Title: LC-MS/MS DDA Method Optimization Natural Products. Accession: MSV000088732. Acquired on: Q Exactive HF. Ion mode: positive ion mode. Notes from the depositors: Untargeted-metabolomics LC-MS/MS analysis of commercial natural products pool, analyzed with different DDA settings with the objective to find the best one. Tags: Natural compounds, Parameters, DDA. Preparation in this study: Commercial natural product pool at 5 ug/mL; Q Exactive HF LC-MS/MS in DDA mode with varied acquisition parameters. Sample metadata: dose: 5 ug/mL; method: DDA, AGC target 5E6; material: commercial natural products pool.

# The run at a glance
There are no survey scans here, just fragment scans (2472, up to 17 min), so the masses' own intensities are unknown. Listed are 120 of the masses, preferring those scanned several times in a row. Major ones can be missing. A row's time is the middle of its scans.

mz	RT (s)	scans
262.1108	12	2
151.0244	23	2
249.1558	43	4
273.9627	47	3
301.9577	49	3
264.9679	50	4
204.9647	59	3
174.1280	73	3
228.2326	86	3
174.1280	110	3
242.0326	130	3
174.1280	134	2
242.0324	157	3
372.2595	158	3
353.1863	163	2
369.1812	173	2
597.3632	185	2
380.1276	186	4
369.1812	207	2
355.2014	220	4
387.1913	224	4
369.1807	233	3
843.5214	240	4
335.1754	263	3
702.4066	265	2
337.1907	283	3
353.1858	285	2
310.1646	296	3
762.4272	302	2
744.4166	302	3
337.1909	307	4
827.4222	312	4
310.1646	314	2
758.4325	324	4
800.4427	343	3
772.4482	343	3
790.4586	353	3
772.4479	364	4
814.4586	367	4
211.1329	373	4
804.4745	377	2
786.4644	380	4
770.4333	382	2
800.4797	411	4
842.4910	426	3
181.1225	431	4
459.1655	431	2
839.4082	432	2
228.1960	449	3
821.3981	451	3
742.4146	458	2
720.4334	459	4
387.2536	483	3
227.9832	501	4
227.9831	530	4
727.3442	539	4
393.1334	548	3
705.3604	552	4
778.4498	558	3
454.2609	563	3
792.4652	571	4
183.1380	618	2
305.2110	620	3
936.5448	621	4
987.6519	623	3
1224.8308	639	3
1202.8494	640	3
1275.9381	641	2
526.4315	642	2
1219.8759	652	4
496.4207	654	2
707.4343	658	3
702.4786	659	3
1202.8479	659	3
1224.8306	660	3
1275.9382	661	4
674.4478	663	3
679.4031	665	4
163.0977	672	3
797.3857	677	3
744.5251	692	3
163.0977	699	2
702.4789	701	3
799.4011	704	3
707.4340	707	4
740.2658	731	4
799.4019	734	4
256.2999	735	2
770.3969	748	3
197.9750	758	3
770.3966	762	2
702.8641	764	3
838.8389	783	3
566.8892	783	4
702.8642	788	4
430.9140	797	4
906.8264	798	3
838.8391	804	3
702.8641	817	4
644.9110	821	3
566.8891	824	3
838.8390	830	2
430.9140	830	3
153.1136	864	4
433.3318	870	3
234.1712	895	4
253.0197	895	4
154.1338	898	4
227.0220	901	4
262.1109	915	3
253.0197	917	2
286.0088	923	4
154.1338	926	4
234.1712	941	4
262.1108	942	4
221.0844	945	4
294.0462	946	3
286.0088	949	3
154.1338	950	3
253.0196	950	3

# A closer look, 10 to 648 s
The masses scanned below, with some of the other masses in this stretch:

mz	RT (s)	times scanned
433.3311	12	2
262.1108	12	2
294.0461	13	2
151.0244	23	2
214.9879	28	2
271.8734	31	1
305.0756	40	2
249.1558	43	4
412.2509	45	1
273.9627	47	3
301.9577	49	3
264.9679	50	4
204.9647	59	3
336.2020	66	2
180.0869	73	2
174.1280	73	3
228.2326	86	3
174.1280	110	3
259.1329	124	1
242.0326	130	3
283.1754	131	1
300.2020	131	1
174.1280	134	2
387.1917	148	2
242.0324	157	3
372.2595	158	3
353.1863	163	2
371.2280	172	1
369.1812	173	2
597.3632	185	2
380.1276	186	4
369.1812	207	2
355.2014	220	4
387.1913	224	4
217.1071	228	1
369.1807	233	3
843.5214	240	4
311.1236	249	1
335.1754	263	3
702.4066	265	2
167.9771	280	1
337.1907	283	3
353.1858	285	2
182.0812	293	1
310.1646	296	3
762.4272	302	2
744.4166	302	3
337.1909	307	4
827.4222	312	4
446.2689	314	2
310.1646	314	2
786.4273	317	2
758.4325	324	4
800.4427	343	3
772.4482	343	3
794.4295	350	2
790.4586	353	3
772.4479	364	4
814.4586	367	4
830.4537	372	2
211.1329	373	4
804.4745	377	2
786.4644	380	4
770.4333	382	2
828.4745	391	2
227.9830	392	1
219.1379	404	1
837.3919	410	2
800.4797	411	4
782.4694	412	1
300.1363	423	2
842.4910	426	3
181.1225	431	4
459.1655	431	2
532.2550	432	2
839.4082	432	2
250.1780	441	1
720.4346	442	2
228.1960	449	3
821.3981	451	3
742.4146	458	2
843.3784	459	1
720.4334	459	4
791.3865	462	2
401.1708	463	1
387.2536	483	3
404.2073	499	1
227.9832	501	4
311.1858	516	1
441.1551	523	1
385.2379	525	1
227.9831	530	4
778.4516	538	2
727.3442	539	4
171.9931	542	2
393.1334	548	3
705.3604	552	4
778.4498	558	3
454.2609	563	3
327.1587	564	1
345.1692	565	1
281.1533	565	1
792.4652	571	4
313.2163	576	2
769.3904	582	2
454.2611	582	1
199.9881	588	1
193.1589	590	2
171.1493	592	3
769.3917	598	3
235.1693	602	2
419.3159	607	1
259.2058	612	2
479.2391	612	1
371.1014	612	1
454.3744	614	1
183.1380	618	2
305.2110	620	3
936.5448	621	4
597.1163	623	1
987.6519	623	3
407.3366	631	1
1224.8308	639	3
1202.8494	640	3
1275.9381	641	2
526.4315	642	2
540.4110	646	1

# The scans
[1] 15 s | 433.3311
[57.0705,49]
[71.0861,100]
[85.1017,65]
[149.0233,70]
The ion is C27H45O4+. Estimated probability 1.00. Likely class: Benzene and substituted derivatives.
Peak formulas, by exact mass:
  57.0705 = C4H9+
  71.0861 = C5H11+
  85.1017 = C6H13+
  149.0233 = C8H5O3+

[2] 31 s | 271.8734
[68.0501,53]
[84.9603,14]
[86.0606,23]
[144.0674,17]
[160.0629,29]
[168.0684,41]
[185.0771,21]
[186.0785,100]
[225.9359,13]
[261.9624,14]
Small ions: 68.0501 C4H6N+.

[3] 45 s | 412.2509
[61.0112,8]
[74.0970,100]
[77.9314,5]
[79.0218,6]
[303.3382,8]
Ranked ion formulas (unconfirmed): C22H38NO4S+, score 0.67. Top candidate: [M+H]+ of C22H37NO4S. If C22H38NO4S+: fragment formulas: 79.0218 C2H7OS+, 74.0970 C4H12N+, 61.0112 C2H5S+.

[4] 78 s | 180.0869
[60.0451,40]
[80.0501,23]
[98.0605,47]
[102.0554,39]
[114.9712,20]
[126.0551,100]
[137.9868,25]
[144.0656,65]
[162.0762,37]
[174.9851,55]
Likely formula C6H13NO5 ([M+H]+, ion C6H14NO5+). Estimated probability 0.98.
Candidates for C6H13NO5 [M+H]+, with the chance of each:
  0.06 azepane-2,3,4,5,6-pentol, OC1CNC(O)C(O)C(O)C1O
  0.04 Nojirimycin, OCC1NC(O)C(O)C(O)C1O
  0.04 5-[(1S)-1,2-dihydroxyethyl]pyrrolidine-2,3,4-triol, OCC(O)C1NC(O)C(O)C1O
  0.86 other
Peak formulas, by exact mass:
  60.0451 = C2H6NO+ (loss of C4H8O4)
  80.0501 = C5H6N+
  98.0605 = C5H8NO+
  102.0554 = C4H8NO2+ (loss of C2H6O3)
  126.0551 = C6H8NO2+ (loss of 3 H2O)
  144.0656 = C6H10NO3+ (loss of 2 H2O)
  162.0762 = C6H12NO4+ (loss of H2O)

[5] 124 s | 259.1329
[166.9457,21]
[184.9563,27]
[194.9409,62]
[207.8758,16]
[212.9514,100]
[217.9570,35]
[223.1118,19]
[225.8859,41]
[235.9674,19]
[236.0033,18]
Best ion formula, uncertain: C16H19O3+. Much of the strong signal is not assigned to this ion.

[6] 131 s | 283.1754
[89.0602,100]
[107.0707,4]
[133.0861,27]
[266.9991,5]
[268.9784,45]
[M+H]+ of C12H26O7, probably Hexaethylene glycol, OCCOCCOCCOCCOCCOCCO. Estimated probability 0.87. Likely class: Organooxygen compounds.
Candidates for C12H26O7 [M+H]+, with the chance of each:
  0.87 Hexaethylene glycol, OCCOCCOCCOCCOCCOCCO
  0.13 other
Peak formulas, by exact mass:
  89.0602 = C4H9O2+ (*CCOCCO)
  107.0707 = C4H11O3+ (*OCCOCCO)
  133.0861 = C6H13O3+ (*CCOCCOCCO)

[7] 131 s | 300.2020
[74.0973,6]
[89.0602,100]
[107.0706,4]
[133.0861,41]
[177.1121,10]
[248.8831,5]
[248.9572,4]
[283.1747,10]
Elutes with scan 6, and the two masses fit one molecule, C12H26O7, as [M+H]+ there and [M+NH4]+ here. Hexaethylene glycol, OCCOCCOCCOCCOCCOCCO; C12H26O7, [M+NH4]+. No standard was run. Estimated probability 0.93. Likely class: Organooxygen compounds.
Candidates for C12H26O7 [M+NH4]+, with the chance of each:
  0.93 Hexaethylene glycol, OCCOCCOCCOCCOCCOCCO
  0.07 other
Peak formulas, by exact mass:
  89.0602 = C4H9O2+ (*CCOCCO)
  107.0706 = C4H11O3+ (*OCCOCCO)
  133.0861 = C6H13O3+ (*CCOCCOCCO)
  283.1747 = C12H27O7+ (loss of NH3)

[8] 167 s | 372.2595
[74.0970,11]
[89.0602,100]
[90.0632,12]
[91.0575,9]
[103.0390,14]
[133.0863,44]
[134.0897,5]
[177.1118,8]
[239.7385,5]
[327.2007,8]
Likely formula C16H34O8 ([M+NH4]+, ion C16H38NO8+). Estimated probability 0.95.
Peak formulas, by exact mass:
  89.0602 = C4H9O2+
  103.0390 = C4H7O3+
  133.0863 = C6H13O3+
  177.1118 = C8H17O4+
  327.2007 = C14H31O8+ (loss of C2H7N)

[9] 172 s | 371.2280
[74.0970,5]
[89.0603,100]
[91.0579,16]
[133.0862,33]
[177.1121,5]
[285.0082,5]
Octaethylene glycol, OCCOCCOCCOCCOCCOCCOCCOCCO; C16H34O9, [M+H]+. No standard was run. Estimated probability 0.90. Likely class: Organooxygen compounds.
Candidates for C16H34O9 [M+H]+, with the chance of each:
  0.90 Octaethylene glycol, OCCOCCOCCOCCOCCOCCOCCOCCO
  0.10 other
Peak formulas, by exact mass:
  89.0603 = C4H9O2+ (*CCOCCO)
  133.0862 = C6H13O3+ (*CCOCCOCCO)
  177.1121 = C8H17O4+ (*CCOCCOCCOCCO)

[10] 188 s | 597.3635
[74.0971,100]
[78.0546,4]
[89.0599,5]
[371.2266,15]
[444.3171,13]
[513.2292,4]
Small ions: 89.0599 C4H9O2+, 74.0971 C4H12N+.

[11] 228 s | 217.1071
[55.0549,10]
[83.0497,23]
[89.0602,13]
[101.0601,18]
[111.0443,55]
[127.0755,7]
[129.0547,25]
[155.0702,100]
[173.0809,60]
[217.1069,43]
The ion is C10H17O5+. Estimated probability 0.99.
Peak formulas, by exact mass:
  55.0549 = C4H7+ (loss of C6H10O5)
  83.0497 = C5H7O+ (loss of C5H10O4)
  89.0602 = C4H9O2+ (loss of C6H8O3)
  101.0601 = C5H9O2+ (loss of C5H8O3)
  111.0443 = C6H7O2+ (loss of C4H10O3)
  127.0755 = C7H11O2+ (loss of C3H6O3)
  129.0547 = C6H9O3+ (loss of C4H8O2)
  155.0702 = C8H11O3+ (loss of C2H6O2)
  173.0809 = C8H13O4+ (loss of C2H4O)
  217.1069 = C10H17O5+ (precursor)

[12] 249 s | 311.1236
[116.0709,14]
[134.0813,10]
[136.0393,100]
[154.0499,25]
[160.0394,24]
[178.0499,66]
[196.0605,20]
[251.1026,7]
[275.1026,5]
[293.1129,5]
Likely formula C14H18N2O6 ([M+H]+, ion C14H19N2O6+). Estimated probability 1.00.
Candidates for C14H18N2O6 [M+H]+, with the chance of each:
  0.14 COC(=O)C(NC(=O)c1cccc(NC(C)=O)c1O)C(C)O (in silico)
  0.86 other
Peak formulas, by exact mass:
  116.0709 = C5H10NO2+ (loss of C9H9NO4)
  134.0813 = C5H12NO3+ (loss of C9H7NO3)
  136.0393 = C7H6NO2+ (loss of C7H13NO4)
  154.0499 = C7H8NO3+ (loss of C7H11NO3)
  160.0394 = C9H6NO2+ (loss of C5H13NO4)
  178.0499 = C9H8NO3+ (loss of C5H11NO3)
  196.0605 = C9H10NO4+ (loss of C5H9NO2)
  251.1026 = C12H15N2O4+ (loss of C2H4O2)
  275.1026 = C14H15N2O4+ (loss of 2 H2O)
  293.1129 = C14H17N2O5+ (loss of H2O)

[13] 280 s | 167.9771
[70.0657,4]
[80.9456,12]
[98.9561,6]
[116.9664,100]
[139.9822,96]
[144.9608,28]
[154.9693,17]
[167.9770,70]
Likely inorganic or metal-containing ion. Estimated probability 0.80.

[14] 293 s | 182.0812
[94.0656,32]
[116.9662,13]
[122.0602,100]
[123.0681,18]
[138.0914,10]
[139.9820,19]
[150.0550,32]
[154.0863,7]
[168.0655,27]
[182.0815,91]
The ion is C9H12NO3+. Estimated probability 0.99.
Peak formulas, by exact mass:
  94.0656 = C6H8N+ (loss of C3H4O3)
  122.0602 = C7H8NO+ (loss of C2H4O2)
  123.0681 = C7H9NO+•
  138.0914 = C8H12NO+ (loss of CO2)
  150.0550 = C8H8NO2+ (loss of CH4O)
  154.0863 = C8H12NO2+ (loss of CO)
  168.0655 = C8H10NO3+ (loss of CH2)
  182.0815 = C9H12NO3+ (precursor)

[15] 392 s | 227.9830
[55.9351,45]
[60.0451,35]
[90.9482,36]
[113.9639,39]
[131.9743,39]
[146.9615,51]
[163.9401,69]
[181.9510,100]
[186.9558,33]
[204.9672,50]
Likely inorganic or metal-containing ion. Estimated probability 0.80.

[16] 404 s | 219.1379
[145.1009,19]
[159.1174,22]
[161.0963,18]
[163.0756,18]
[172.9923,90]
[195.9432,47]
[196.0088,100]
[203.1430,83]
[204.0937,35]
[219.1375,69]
The ion is C14H19O2+.

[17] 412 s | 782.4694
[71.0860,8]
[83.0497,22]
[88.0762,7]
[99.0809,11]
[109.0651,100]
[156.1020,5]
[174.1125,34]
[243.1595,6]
The ion is C41H68NO13+. Estimated probability 0.99.
Peak formulas, by exact mass:
  71.0860 = C5H11+
  83.0497 = C5H7O+
  88.0762 = C4H10NO+
  99.0809 = C6H11O+
  109.0651 = C7H9O+
  156.1020 = C8H14NO2+
  174.1125 = C8H16NO3+
  243.1595 = C13H23O4+

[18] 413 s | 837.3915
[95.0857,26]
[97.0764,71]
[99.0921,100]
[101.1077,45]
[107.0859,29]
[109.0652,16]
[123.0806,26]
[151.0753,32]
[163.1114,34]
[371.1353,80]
Likely formula C43H56N4O13 ([M+H]+, ion C43H57N4O13+). Estimated probability 0.93. Likely class: Naphthofurans.
Peak formulas, by exact mass:
  95.0857 = C7H11+
  97.0764 = C5H9N2+
  99.0921 = C5H11N2+
  101.1077 = C5H13N2+
  107.0859 = C8H11+
  109.0652 = C7H9O+
  123.0806 = C8H11O+
  151.0753 = C9H11O2+
  163.1114 = C11H15O+

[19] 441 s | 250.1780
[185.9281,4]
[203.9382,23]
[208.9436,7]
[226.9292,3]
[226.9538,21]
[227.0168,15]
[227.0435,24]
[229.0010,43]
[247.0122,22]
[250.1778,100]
The ion is C13H25NNaO2+. Another ion of the same compound would help confirm this. Much of the strong signal is not assigned to this ion.

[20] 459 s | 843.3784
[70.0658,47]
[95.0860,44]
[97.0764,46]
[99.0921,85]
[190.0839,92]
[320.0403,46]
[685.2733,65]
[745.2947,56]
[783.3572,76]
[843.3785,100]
Likely formula C43H56N4O12 ([M+Na]+, ion C43H56N4NaO12+). Estimated probability 0.99.
Peak formulas, by exact mass:
  70.0658 = C4H8N+
  95.0860 = C7H11+
  97.0764 = C5H9N2+
  99.0921 = C5H11N2+
  190.0839 = C9H13NNaO2+
  320.0403 = C14H10NO8+
  745.2947 = C38H46N2NaO12+ (loss of C5H10N2)
  783.3572 = C41H52N4NaO10+ (loss of C2H4O2)
  843.3785 = C43H56N4NaO12+ (precursor)

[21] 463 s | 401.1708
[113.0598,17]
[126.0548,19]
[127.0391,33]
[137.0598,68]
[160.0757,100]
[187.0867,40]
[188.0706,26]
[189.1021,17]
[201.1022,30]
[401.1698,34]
Likely formula C21H24N2O6 ([M+H]+, ion C21H25N2O6+). Estimated probability 0.89.
Peak formulas, by exact mass:
  113.0598 = C6H9O2+
  126.0548 = C6H8NO2+
  127.0391 = C6H7O3+
  137.0598 = C8H9O2+
  160.0757 = C10H10NO+
  187.0867 = C11H11N2O+
  188.0706 = C11H10NO2+
  189.1021 = C11H13N2O+
  201.1022 = C12H13N2O+
  401.1698 = C21H25N2O6+ (precursor)

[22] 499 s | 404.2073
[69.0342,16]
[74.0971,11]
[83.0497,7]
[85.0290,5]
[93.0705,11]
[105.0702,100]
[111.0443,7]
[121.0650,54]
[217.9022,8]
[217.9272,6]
Likely formula C22H26O6 ([M+NH4]+, ion C22H30NO6+). Estimated probability 0.96.
Candidates for C22H26O6 [M+NH4]+, with the chance of each:
  0.47 Cc1ccc(C2OC3COC(c4ccc(C)cc4)OC3C(C(O)CO)O2)cc1
  0.09 Cc1ccc(C2OCC(C(O)C(O)C3COC(c4ccc(C)cc4)O3)O2)cc1
  0.04 Cc1ccccc1C1OC2COC(c3ccccc3C)OC2C(C(O)CO)O1
  0.03 Cc1ccc(C2OCC(C3OC(c4ccc(C)cc4)OC3C(O)CO)O2)cc1
  0.37 other
Peak formulas, by exact mass:
  69.0342 = C4H5O+
  83.0497 = C5H7O+
  85.0290 = C4H5O2+
  93.0705 = C7H9+
  105.0702 = C8H9+
  111.0443 = C6H7O2+
  121.0650 = C8H9O+

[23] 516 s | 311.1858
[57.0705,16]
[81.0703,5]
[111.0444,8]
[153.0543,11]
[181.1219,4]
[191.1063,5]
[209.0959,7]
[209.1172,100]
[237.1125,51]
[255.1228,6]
Likely formula C17H26O5 ([M+H]+, ion C17H27O5+). Estimated probability 0.87.
Peak formulas, by exact mass:
  57.0705 = C4H9+
  81.0703 = C6H9+
  111.0444 = C6H7O2+
  153.0543 = C8H9O3+ (loss of C9H18O2)
  181.1219 = C11H17O2+ (loss of C6H10O3)
  191.1063 = C12H15O2+ (loss of C5H12O3)
  209.0959 = C15H13O+
  209.1172 = C12H17O3+ (loss of C5H10O2)
  237.1125 = C13H17O4+ (loss of C4H10O)
  255.1228 = C13H19O5+ (loss of C4H8)

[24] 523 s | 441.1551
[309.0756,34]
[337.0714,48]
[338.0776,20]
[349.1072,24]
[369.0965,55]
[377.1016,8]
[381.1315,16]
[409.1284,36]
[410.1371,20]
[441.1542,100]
The ion is C24H25O8+. Estimated probability 0.97.
Peak formulas, by exact mass:
  309.0756 = C18H13O5+ (loss of C6H12O3)
  337.0714 = C19H13O6+ (loss of C5H12O2)
  349.1072 = C21H17O5+ (loss of C3H8O3)
  369.0965 = C20H17O7+ (loss of C4H8O)
  377.1016 = C22H17O6+
  409.1284 = C23H21O7+ (loss of CH4O)
  410.1371 = C23H22O7+•
  441.1542 = C24H25O8+ (precursor)

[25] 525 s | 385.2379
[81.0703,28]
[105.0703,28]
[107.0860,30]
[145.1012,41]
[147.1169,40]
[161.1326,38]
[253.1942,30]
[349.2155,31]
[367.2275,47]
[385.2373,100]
Likely formula C24H32O4 ([M+H]+, ion C24H33O4+). Estimated probability 0.94. Likely class: Steroids and steroid derivatives.
Candidates, with the chance of each:
  0.28 Resibufogenin, CC12CCC(O)CC1CCC1C2CCC2(C)C(c3ccc(=O)oc3)CC3OC312 as [M+H]+
  0.06 CC12CCC(O)CC1CCC1C2CCC2(C)C(C34C=CC(=O)OC3O4)CCC12O as [M+H-H2O]+
  0.06 CC12CCC(O)CC1CCC1C2CCC2(C)C(O)(c3ccc(=O)oc3)CCC12O as [M+H-H2O]+
  0.04 CC1CC2C(CCC3CC(O)CCC32C)C23OC2CC(c2ccc(=O)oc2)C13 as [M+H]+
  0.56 other
Peak formulas, by exact mass:
  81.0703 = C6H9+
  105.0703 = C8H9+
  107.0860 = C8H11+
  145.1012 = C11H13+
  147.1169 = C11H15+
  161.1326 = C12H17+
  349.2155 = C24H29O2+ (loss of 2 H2O)
  367.2275 = C24H31O3+ (loss of H2O)
  385.2373 = C24H33O4+ (precursor)

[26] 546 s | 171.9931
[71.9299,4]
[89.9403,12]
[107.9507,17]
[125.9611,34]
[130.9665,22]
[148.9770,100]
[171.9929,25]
Likely inorganic or metal-containing ion. Estimated probability 0.80.

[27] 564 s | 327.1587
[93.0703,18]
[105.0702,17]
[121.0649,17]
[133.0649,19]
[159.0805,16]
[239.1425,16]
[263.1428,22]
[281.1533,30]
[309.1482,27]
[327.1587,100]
The ion is C20H23O4+. Estimated probability 1.00.
Peak formulas, by exact mass:
  93.0703 = C7H9+
  105.0702 = C8H9+
  121.0649 = C8H9O+
  133.0649 = C9H9O+ (loss of C11H14O3)
  159.0805 = C11H11O+ (loss of C9H12O3)
  239.1425 = C17H19O+ (loss of C3H4O3)
  263.1428 = C19H19O+ (loss of CH2O2 + H2O)
  281.1533 = C19H21O2+ (loss of CH2O2)
  309.1482 = C20H21O3+ (loss of H2O)
  327.1587 = C20H23O4+ (precursor)

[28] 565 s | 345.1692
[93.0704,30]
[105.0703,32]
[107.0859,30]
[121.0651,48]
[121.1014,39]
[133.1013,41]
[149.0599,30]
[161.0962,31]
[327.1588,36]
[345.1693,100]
The ion is C20H25O5+. Estimated probability 1.00.
Peak formulas, by exact mass:
  93.0704 = C7H9+
  105.0703 = C8H9+
  107.0859 = C8H11+
  121.0651 = C8H9O+
  121.1014 = C9H13+
  133.1013 = C10H13+
  149.0599 = C9H9O2+ (loss of C11H16O3)
  161.0962 = C11H13O+ (loss of C9H12O4)
  327.1588 = C20H23O4+ (loss of H2O)
  345.1693 = C20H25O5+ (precursor)

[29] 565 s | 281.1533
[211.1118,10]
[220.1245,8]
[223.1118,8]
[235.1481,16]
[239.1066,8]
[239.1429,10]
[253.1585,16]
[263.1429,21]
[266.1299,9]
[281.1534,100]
The ion is C19H21O2+. Estimated probability 1.00.
Peak formulas, by exact mass:
  211.1118 = C15H15O+ (loss of C4H6O)
  220.1245 = C17H16+•
  223.1118 = C16H15O+ (loss of C3H6O)
  235.1481 = C18H19+ (loss of CH2O2)
  239.1066 = C16H15O2+ (loss of C3H6)
  239.1429 = C17H19O+ (loss of C2H2O)
  253.1585 = C18H21O+ (loss of CO)
  263.1429 = C19H19O+ (loss of H2O)
  266.1299 = C18H18O2+•
  281.1534 = C19H21O2+ (precursor)

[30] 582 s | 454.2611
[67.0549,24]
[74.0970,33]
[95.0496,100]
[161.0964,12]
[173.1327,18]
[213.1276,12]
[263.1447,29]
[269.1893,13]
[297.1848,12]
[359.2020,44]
Small ions: 173.1327 C13H17+, 95.0496 C6H7O+, 74.0970 C4H12N+, 67.0549 C5H7+.

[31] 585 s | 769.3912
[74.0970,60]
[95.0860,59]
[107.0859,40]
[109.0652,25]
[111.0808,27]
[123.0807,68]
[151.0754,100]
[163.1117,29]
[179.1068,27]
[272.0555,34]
Likely formula C41H56N2O12 ([M+H]+, ion C41H57N2O12+). Estimated probability 0.86.
Candidates for C41H56N2O12 [M+H]+, with the chance of each:
  0.29 CCN(CC)C(=O)COc1cc2c(O)c3c(O)c(C)c4c(c13)C(=O)C(C)(OC=CC(OC)C(C)C(O)C(C)C(O)C(C)C(O)C(C)C=CC=C(C)C(=O)N2)O4
  0.07 CCCNCc1c2c(O)c3c(O)c(C)c4c(c3c1O)C(=O)C(C)(OC=CC(OC)C(C)C(OC(C)=O)C(C)C(O)C(C)C(O)C(C)C=CC=C(C)C(=O)N2)O4
  0.64 other
Peak formulas, by exact mass:
  74.0970 = C4H12N+
  95.0860 = C7H11+
  107.0859 = C8H11+
  109.0652 = C7H9O+
  111.0808 = C7H11O+
  123.0807 = C8H11O+
  151.0754 = C9H11O2+
  163.1117 = C11H15O+
  179.1068 = C11H15O2+
  272.0555 = C14H10NO5+

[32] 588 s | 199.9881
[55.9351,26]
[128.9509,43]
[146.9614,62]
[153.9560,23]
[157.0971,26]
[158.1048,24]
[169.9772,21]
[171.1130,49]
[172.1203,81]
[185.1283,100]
Likely inorganic or metal-containing ion. A better scan would help confirm this. Estimated probability 0.78.

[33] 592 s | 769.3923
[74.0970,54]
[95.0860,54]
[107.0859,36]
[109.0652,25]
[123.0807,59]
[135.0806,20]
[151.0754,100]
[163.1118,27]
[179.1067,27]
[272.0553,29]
Likely formula C41H56N2O12 ([M+H]+, ion C41H57N2O12+). Estimated probability 0.86.
Candidates for C41H56N2O12 [M+H]+, with the chance of each:
  0.29 CCN(CC)C(=O)COc1cc2c(O)c3c(O)c(C)c4c(c13)C(=O)C(C)(OC=CC(OC)C(C)C(O)C(C)C(O)C(C)C(O)C(C)C=CC=C(C)C(=O)N2)O4
  0.07 CCCNCc1c2c(O)c3c(O)c(C)c4c(c3c1O)C(=O)C(C)(OC=CC(OC)C(C)C(OC(C)=O)C(C)C(O)C(C)C(O)C(C)C=CC=C(C)C(=O)N2)O4
  0.64 other
Peak formulas, by exact mass:
  74.0970 = C4H12N+
  95.0860 = C7H11+
  107.0859 = C8H11+
  109.0652 = C7H9O+
  123.0807 = C8H11O+
  135.0806 = C9H11O+
  151.0754 = C9H11O2+
  163.1118 = C11H15O+
  179.1067 = C11H15O2+
  272.0553 = C14H10NO5+

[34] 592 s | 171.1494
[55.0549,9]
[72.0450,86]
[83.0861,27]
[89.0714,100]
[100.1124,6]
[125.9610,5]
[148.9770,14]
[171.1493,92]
Likely formula C9H18N2O ([M+H]+, ion C9H19N2O+). Estimated probability 0.89.
Candidates for C9H18N2O [M+H]+, with the chance of each:
  0.15 3-Cyclohexyl-1,1-dimethylurea, CN(C)C(=O)NC1CCCCC1
  0.85 other
Peak formulas, by exact mass:
  55.0549 = C4H7+ (loss of C5H12N2O)
  72.0450 = C3H6NO+ (loss of C6H13N)
  83.0861 = C6H11+ (loss of C3H8N2O)
  89.0714 = C3H9N2O+ (loss of C6H10)
  100.1124 = C6H14N+ (loss of C3H5NO)
  171.1493 = C9H19N2O+ (precursor)

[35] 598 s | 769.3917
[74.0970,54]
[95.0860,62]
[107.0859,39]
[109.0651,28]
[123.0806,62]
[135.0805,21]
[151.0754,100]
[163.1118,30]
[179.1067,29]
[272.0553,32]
Likely formula C41H56N2O12 ([M+H]+, ion C41H57N2O12+). Estimated probability 0.86.
Candidates for C41H56N2O12 [M+H]+, with the chance of each:
  0.29 CCN(CC)C(=O)COc1cc2c(O)c3c(O)c(C)c4c(c13)C(=O)C(C)(OC=CC(OC)C(C)C(O)C(C)C(O)C(C)C(O)C(C)C=CC=C(C)C(=O)N2)O4
  0.07 CCCNCc1c2c(O)c3c(O)c(C)c4c(c3c1O)C(=O)C(C)(OC=CC(OC)C(C)C(OC(C)=O)C(C)C(O)C(C)C(O)C(C)C=CC=C(C)C(=O)N2)O4
  0.64 other
Peak formulas, by exact mass:
  74.0970 = C4H12N+
  95.0860 = C7H11+
  107.0859 = C8H11+
  109.0651 = C7H9O+
  123.0806 = C8H11O+
  135.0805 = C9H11O+
  151.0754 = C9H11O2+
  163.1118 = C11H15O+
  179.1067 = C11H15O2+
  272.0553 = C14H10NO5+

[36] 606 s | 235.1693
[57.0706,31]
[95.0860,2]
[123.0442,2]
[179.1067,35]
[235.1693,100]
[M+H]+ of C15H22O2; best candidate, uncertain: 3,5-Ditert-butyl-4-hydroxybenzaldehyde, CC(C)(C)c1cc(C=O)cc(C(C)(C)C)c1O. Estimated probability 0.58.
Candidates for C15H22O2 [M+H]+, with the chance of each:
  0.58 3,5-Ditert-butyl-4-hydroxybenzaldehyde, CC(C)(C)c1cc(C=O)cc(C(C)(C)C)c1O
  0.06 3,5-Di-tert-butylsalicylaldehyde, CC(C)(C)c1cc(C=O)c(O)c(C(C)(C)C)c1
  0.36 other
Peak formulas, by exact mass:
  57.0706 = C4H9+ (loss of C11H14O2)
  95.0860 = C7H11+ (loss of C8H12O2)
  123.0442 = C7H7O2+ (loss of C8H16)
  179.1067 = C11H15O2+ (loss of C4H8)
  235.1693 = C15H23O2+ (precursor)

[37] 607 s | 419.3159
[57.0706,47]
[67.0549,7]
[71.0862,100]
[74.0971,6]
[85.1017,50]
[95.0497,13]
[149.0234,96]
Likely formula C26H42O4 ([M+H]+, ion C26H43O4+). Estimated probability 0.96. Likely class: Benzene and substituted derivatives.
Peak formulas, by exact mass:
  57.0706 = C4H9+
  67.0549 = C5H7+
  71.0862 = C5H11+
  85.1017 = C6H13+
  95.0497 = C6H7O+
  149.0234 = C8H5O3+

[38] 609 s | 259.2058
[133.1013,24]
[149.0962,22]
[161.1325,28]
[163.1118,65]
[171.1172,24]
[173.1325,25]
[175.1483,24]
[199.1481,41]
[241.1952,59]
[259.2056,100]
The ion is C18H27O+. Estimated probability 1.00.
Peak formulas, by exact mass:
  133.1013 = C10H13+ (loss of C8H14O)
  149.0962 = C10H13O+ (loss of C8H14)
  161.1325 = C12H17+ (loss of C6H10O)
  163.1118 = C11H15O+ (loss of C7H12)
  171.1172 = C13H15+ (loss of C5H12O)
  173.1325 = C13H17+ (loss of C5H10O)
  175.1483 = C13H19+ (loss of C5H8O)
  199.1481 = C15H19+ (loss of C3H8O)
  241.1952 = C18H25+ (loss of H2O)
  259.2056 = C18H27O+ (precursor)

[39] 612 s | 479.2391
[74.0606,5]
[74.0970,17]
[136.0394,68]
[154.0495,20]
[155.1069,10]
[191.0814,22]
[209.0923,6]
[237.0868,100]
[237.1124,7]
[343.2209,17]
Likely formula C24H34N2O8 ([M+H]+, ion C24H35N2O8+). Estimated probability 0.98. Likely class: Carboxylic acids and derivatives.
Peak formulas, by exact mass:
  74.0606 = C3H8NO+
  74.0970 = C4H12N+
  136.0394 = C7H6NO2+
  154.0495 = C7H8NO3+
  155.1069 = C9H15O2+
  191.0814 = C10H11N2O2+
  209.0923 = C10H13N2O3+
  237.0868 = C11H13N2O4+
  237.1124 = C13H17O4+

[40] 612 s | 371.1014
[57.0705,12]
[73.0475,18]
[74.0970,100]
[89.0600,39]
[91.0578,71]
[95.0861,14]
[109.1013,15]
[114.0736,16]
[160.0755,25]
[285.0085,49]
Small ions: 109.1013 C8H13+, 95.0861 C7H11+, 89.0600 C4H9O2+, 74.0970 C4H12N+, 57.0705 C4H9+. Possible markers: 89.0600 (polyethylene glycol unit).

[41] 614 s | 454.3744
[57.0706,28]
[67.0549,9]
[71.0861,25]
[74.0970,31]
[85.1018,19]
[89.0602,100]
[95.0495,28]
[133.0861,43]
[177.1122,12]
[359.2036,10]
The ion is C23H52NO7+. Estimated probability 1.00. Likely class: Organooxygen compounds.
Peak formulas, by exact mass:
  57.0706 = C4H9+
  67.0549 = C5H7+
  71.0861 = C5H11+
  85.1018 = C6H13+
  89.0602 = C4H9O2+
  95.0495 = C6H7O+
  133.0861 = C6H13O3+
  177.1122 = C8H17O4+

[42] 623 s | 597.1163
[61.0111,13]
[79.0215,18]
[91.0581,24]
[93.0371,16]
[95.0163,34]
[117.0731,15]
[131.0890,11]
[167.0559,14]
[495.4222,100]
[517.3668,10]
Unknown.

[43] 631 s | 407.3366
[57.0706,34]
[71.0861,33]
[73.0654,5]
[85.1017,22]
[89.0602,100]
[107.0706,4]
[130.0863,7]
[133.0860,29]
Level 2: Laureth-5 | C22H46O6 | [M+H]+ | CCCCCCCCCCCCOCCOCCOCCOCCOCCO Chain isomers are possible. Class: Organic oxygen compounds > Organooxygen compounds.
Peak formulas, by exact mass:
  57.0706 = C4H9+
  71.0861 = C5H11+
  73.0654 = C4H9O+
  85.1017 = C6H13+

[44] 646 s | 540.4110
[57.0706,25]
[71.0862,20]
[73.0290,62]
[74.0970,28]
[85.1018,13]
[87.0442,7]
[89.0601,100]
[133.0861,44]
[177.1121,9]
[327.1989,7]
The ion is C27H58NO9+. Estimated probability 0.99.
Peak formulas, by exact mass:
  57.0706 = C4H9+
  71.0862 = C5H11+
  73.0290 = C3H5O2+
  85.1018 = C6H13+
  87.0442 = C4H7O2+
  89.0601 = C4H9O2+
  133.0861 = C6H13O3+
  177.1121 = C8H17O4+

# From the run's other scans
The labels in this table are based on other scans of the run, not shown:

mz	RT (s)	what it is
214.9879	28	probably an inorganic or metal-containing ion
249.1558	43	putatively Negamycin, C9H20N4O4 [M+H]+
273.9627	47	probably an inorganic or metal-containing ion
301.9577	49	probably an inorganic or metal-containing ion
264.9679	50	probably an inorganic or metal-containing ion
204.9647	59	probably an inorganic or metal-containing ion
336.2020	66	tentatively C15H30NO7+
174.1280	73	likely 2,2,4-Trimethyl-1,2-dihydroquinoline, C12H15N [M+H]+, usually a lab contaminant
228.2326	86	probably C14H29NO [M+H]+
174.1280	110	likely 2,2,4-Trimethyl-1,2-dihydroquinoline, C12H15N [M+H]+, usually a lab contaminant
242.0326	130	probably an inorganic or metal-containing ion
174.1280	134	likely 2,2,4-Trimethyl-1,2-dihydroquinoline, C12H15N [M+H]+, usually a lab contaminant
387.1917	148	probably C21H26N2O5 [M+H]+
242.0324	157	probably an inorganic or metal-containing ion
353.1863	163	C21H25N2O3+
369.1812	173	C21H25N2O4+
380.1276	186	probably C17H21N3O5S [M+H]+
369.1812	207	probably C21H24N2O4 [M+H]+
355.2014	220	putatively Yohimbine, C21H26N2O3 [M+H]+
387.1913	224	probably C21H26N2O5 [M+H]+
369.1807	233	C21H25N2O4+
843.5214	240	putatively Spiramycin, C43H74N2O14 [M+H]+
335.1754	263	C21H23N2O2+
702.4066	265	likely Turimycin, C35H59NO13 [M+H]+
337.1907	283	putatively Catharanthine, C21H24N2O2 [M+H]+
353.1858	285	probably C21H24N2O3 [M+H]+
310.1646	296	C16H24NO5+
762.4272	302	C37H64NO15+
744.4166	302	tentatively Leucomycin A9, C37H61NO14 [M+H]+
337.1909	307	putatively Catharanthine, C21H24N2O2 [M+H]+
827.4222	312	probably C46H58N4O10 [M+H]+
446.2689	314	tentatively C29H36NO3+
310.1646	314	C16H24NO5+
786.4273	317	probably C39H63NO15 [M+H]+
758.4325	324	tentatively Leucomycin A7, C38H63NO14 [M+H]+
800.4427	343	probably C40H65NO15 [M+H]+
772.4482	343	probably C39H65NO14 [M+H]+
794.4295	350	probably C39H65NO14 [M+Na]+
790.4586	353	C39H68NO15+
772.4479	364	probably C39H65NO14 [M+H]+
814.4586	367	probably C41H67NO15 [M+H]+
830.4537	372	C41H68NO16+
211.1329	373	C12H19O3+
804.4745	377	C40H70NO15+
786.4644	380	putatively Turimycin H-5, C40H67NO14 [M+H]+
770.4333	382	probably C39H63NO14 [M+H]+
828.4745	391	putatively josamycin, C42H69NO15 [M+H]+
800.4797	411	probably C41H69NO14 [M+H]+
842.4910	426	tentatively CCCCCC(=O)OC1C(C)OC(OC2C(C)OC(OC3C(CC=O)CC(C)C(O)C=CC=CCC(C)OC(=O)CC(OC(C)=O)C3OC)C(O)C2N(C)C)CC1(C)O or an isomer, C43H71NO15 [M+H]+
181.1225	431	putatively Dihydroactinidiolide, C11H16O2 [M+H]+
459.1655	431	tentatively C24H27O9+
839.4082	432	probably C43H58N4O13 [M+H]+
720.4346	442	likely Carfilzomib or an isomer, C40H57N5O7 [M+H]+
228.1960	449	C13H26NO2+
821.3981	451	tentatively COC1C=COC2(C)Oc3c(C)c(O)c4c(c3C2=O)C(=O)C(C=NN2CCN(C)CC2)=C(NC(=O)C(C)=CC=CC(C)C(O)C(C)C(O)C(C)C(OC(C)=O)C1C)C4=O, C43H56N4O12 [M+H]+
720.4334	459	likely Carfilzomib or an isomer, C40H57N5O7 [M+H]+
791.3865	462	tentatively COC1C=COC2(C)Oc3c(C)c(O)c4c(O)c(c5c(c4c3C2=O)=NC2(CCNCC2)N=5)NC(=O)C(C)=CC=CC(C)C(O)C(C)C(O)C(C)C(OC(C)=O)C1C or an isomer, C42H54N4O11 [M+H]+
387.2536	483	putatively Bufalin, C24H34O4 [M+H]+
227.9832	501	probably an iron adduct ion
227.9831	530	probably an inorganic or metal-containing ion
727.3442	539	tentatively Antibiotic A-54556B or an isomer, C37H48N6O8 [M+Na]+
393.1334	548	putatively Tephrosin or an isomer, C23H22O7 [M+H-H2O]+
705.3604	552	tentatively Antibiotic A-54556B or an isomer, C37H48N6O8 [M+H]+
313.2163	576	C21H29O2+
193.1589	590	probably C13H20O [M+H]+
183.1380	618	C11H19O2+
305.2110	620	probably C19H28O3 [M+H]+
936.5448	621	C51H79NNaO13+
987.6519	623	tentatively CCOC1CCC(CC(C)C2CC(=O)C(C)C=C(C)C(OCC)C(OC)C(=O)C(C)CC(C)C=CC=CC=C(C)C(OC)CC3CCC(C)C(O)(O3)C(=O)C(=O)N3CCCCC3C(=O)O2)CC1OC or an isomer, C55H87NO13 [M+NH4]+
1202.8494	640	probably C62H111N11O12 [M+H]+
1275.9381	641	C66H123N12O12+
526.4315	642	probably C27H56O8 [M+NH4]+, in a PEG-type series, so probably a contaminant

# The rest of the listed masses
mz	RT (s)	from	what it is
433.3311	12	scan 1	C27H45O4+
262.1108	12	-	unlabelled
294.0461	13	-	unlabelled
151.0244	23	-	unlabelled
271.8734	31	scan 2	unlabelled
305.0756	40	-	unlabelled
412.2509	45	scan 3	unlabelled
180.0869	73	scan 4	probably C6H13NO5 [M+H]+
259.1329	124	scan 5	tentatively C16H19O3+ (the spectrum may be mixed)
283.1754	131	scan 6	likely Hexaethylene glycol, C12H26O7 [M+H]+, usually a lab contaminant
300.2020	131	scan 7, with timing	probably [M+NH4]+ of the molecule that gives 283.1754 (likely Hexaethylene glycol), usually a lab contaminant
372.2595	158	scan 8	probably C16H34O8 [M+NH4]+, in a PEG-type series, so probably a contaminant
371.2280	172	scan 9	Octaethylene glycol, C16H34O9 [M+H]+, usually a lab contaminant
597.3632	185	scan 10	unlabelled
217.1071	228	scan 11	C10H17O5+
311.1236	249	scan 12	probably C14H18N2O6 [M+H]+
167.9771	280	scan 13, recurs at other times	probably an inorganic or metal-containing ion (perhaps background, or a peak's tail)
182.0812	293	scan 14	C9H12NO3+
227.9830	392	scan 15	probably an inorganic or metal-containing ion
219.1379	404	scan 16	probably C14H19O2+
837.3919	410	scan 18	probably C43H56N4O13 [M+H]+
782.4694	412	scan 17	C41H68NO13+
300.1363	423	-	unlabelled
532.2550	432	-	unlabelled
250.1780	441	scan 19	probably C13H25NNaO2+ (the spectrum may be mixed)
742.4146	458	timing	probably [M+Na]+ of the molecule that gives 720.4334 (likely Carfilzomib or an isomer)
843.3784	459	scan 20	probably C43H56N4O12 [M+Na]+
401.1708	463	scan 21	probably C21H24N2O6 [M+H]+
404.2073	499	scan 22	probably C22H26O6 [M+NH4]+
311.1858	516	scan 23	probably C17H26O5 [M+H]+
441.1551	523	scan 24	C24H25O8+
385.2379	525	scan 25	probably C24H32O4 [M+H]+
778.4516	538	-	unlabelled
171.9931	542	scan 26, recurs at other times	probably an inorganic or metal-containing ion (perhaps background, or a peak's tail)
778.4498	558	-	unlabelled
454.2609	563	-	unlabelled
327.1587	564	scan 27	C20H23O4+
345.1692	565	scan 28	C20H25O5+
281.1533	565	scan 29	C19H21O2+
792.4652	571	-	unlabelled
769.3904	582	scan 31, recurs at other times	probably C41H56N2O12 [M+H]+ (perhaps background, or a peak's tail)
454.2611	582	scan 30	unlabelled
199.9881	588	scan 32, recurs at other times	probably an inorganic or metal-containing ion (perhaps background, or a peak's tail)
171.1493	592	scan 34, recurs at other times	probably C9H18N2O [M+H]+ (perhaps background, or a peak's tail)
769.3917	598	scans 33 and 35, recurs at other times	probably C41H56N2O12 [M+H]+ (perhaps background, or a peak's tail)
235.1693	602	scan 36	tentatively 3,5-Ditert-butyl-4-hydroxybenzaldehyde, C15H22O2 [M+H]+, usually a lab contaminant
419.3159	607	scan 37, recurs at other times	probably C26H42O4 [M+H]+ (perhaps background, or a peak's tail)
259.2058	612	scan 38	C18H27O+
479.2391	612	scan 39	probably C24H34N2O8 [M+H]+
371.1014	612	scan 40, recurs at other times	unlabelled (perhaps background, or a peak's tail)
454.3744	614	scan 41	C23H52NO7+
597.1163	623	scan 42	unlabelled
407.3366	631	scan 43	putatively Laureth-5 or an isomer, C22H46O6 [M+H]+, usually a lab contaminant
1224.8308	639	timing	probably [M+Na]+ of the molecule that gives 1202.8494 (C62H111N11O12)
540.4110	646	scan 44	C27H58NO9+

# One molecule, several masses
- At 131 s, 2 masses probably come from one molecule, likely Hexaethylene glycol (C12H26O7), usually a lab contaminant: 283.1754 [M+H]+ and 300.2020 [M+NH4]+.
- At 459 s, 2 masses probably come from one molecule, likely Carfilzomib or an isomer (C40H57N5O7): 720.4334 [M+H]+ and 742.4146 [M+Na]+.
- At 640 s, 2 masses probably come from one molecule, C62H111N11O12: 1202.8494 [M+H]+ and 1224.8308 [M+Na]+.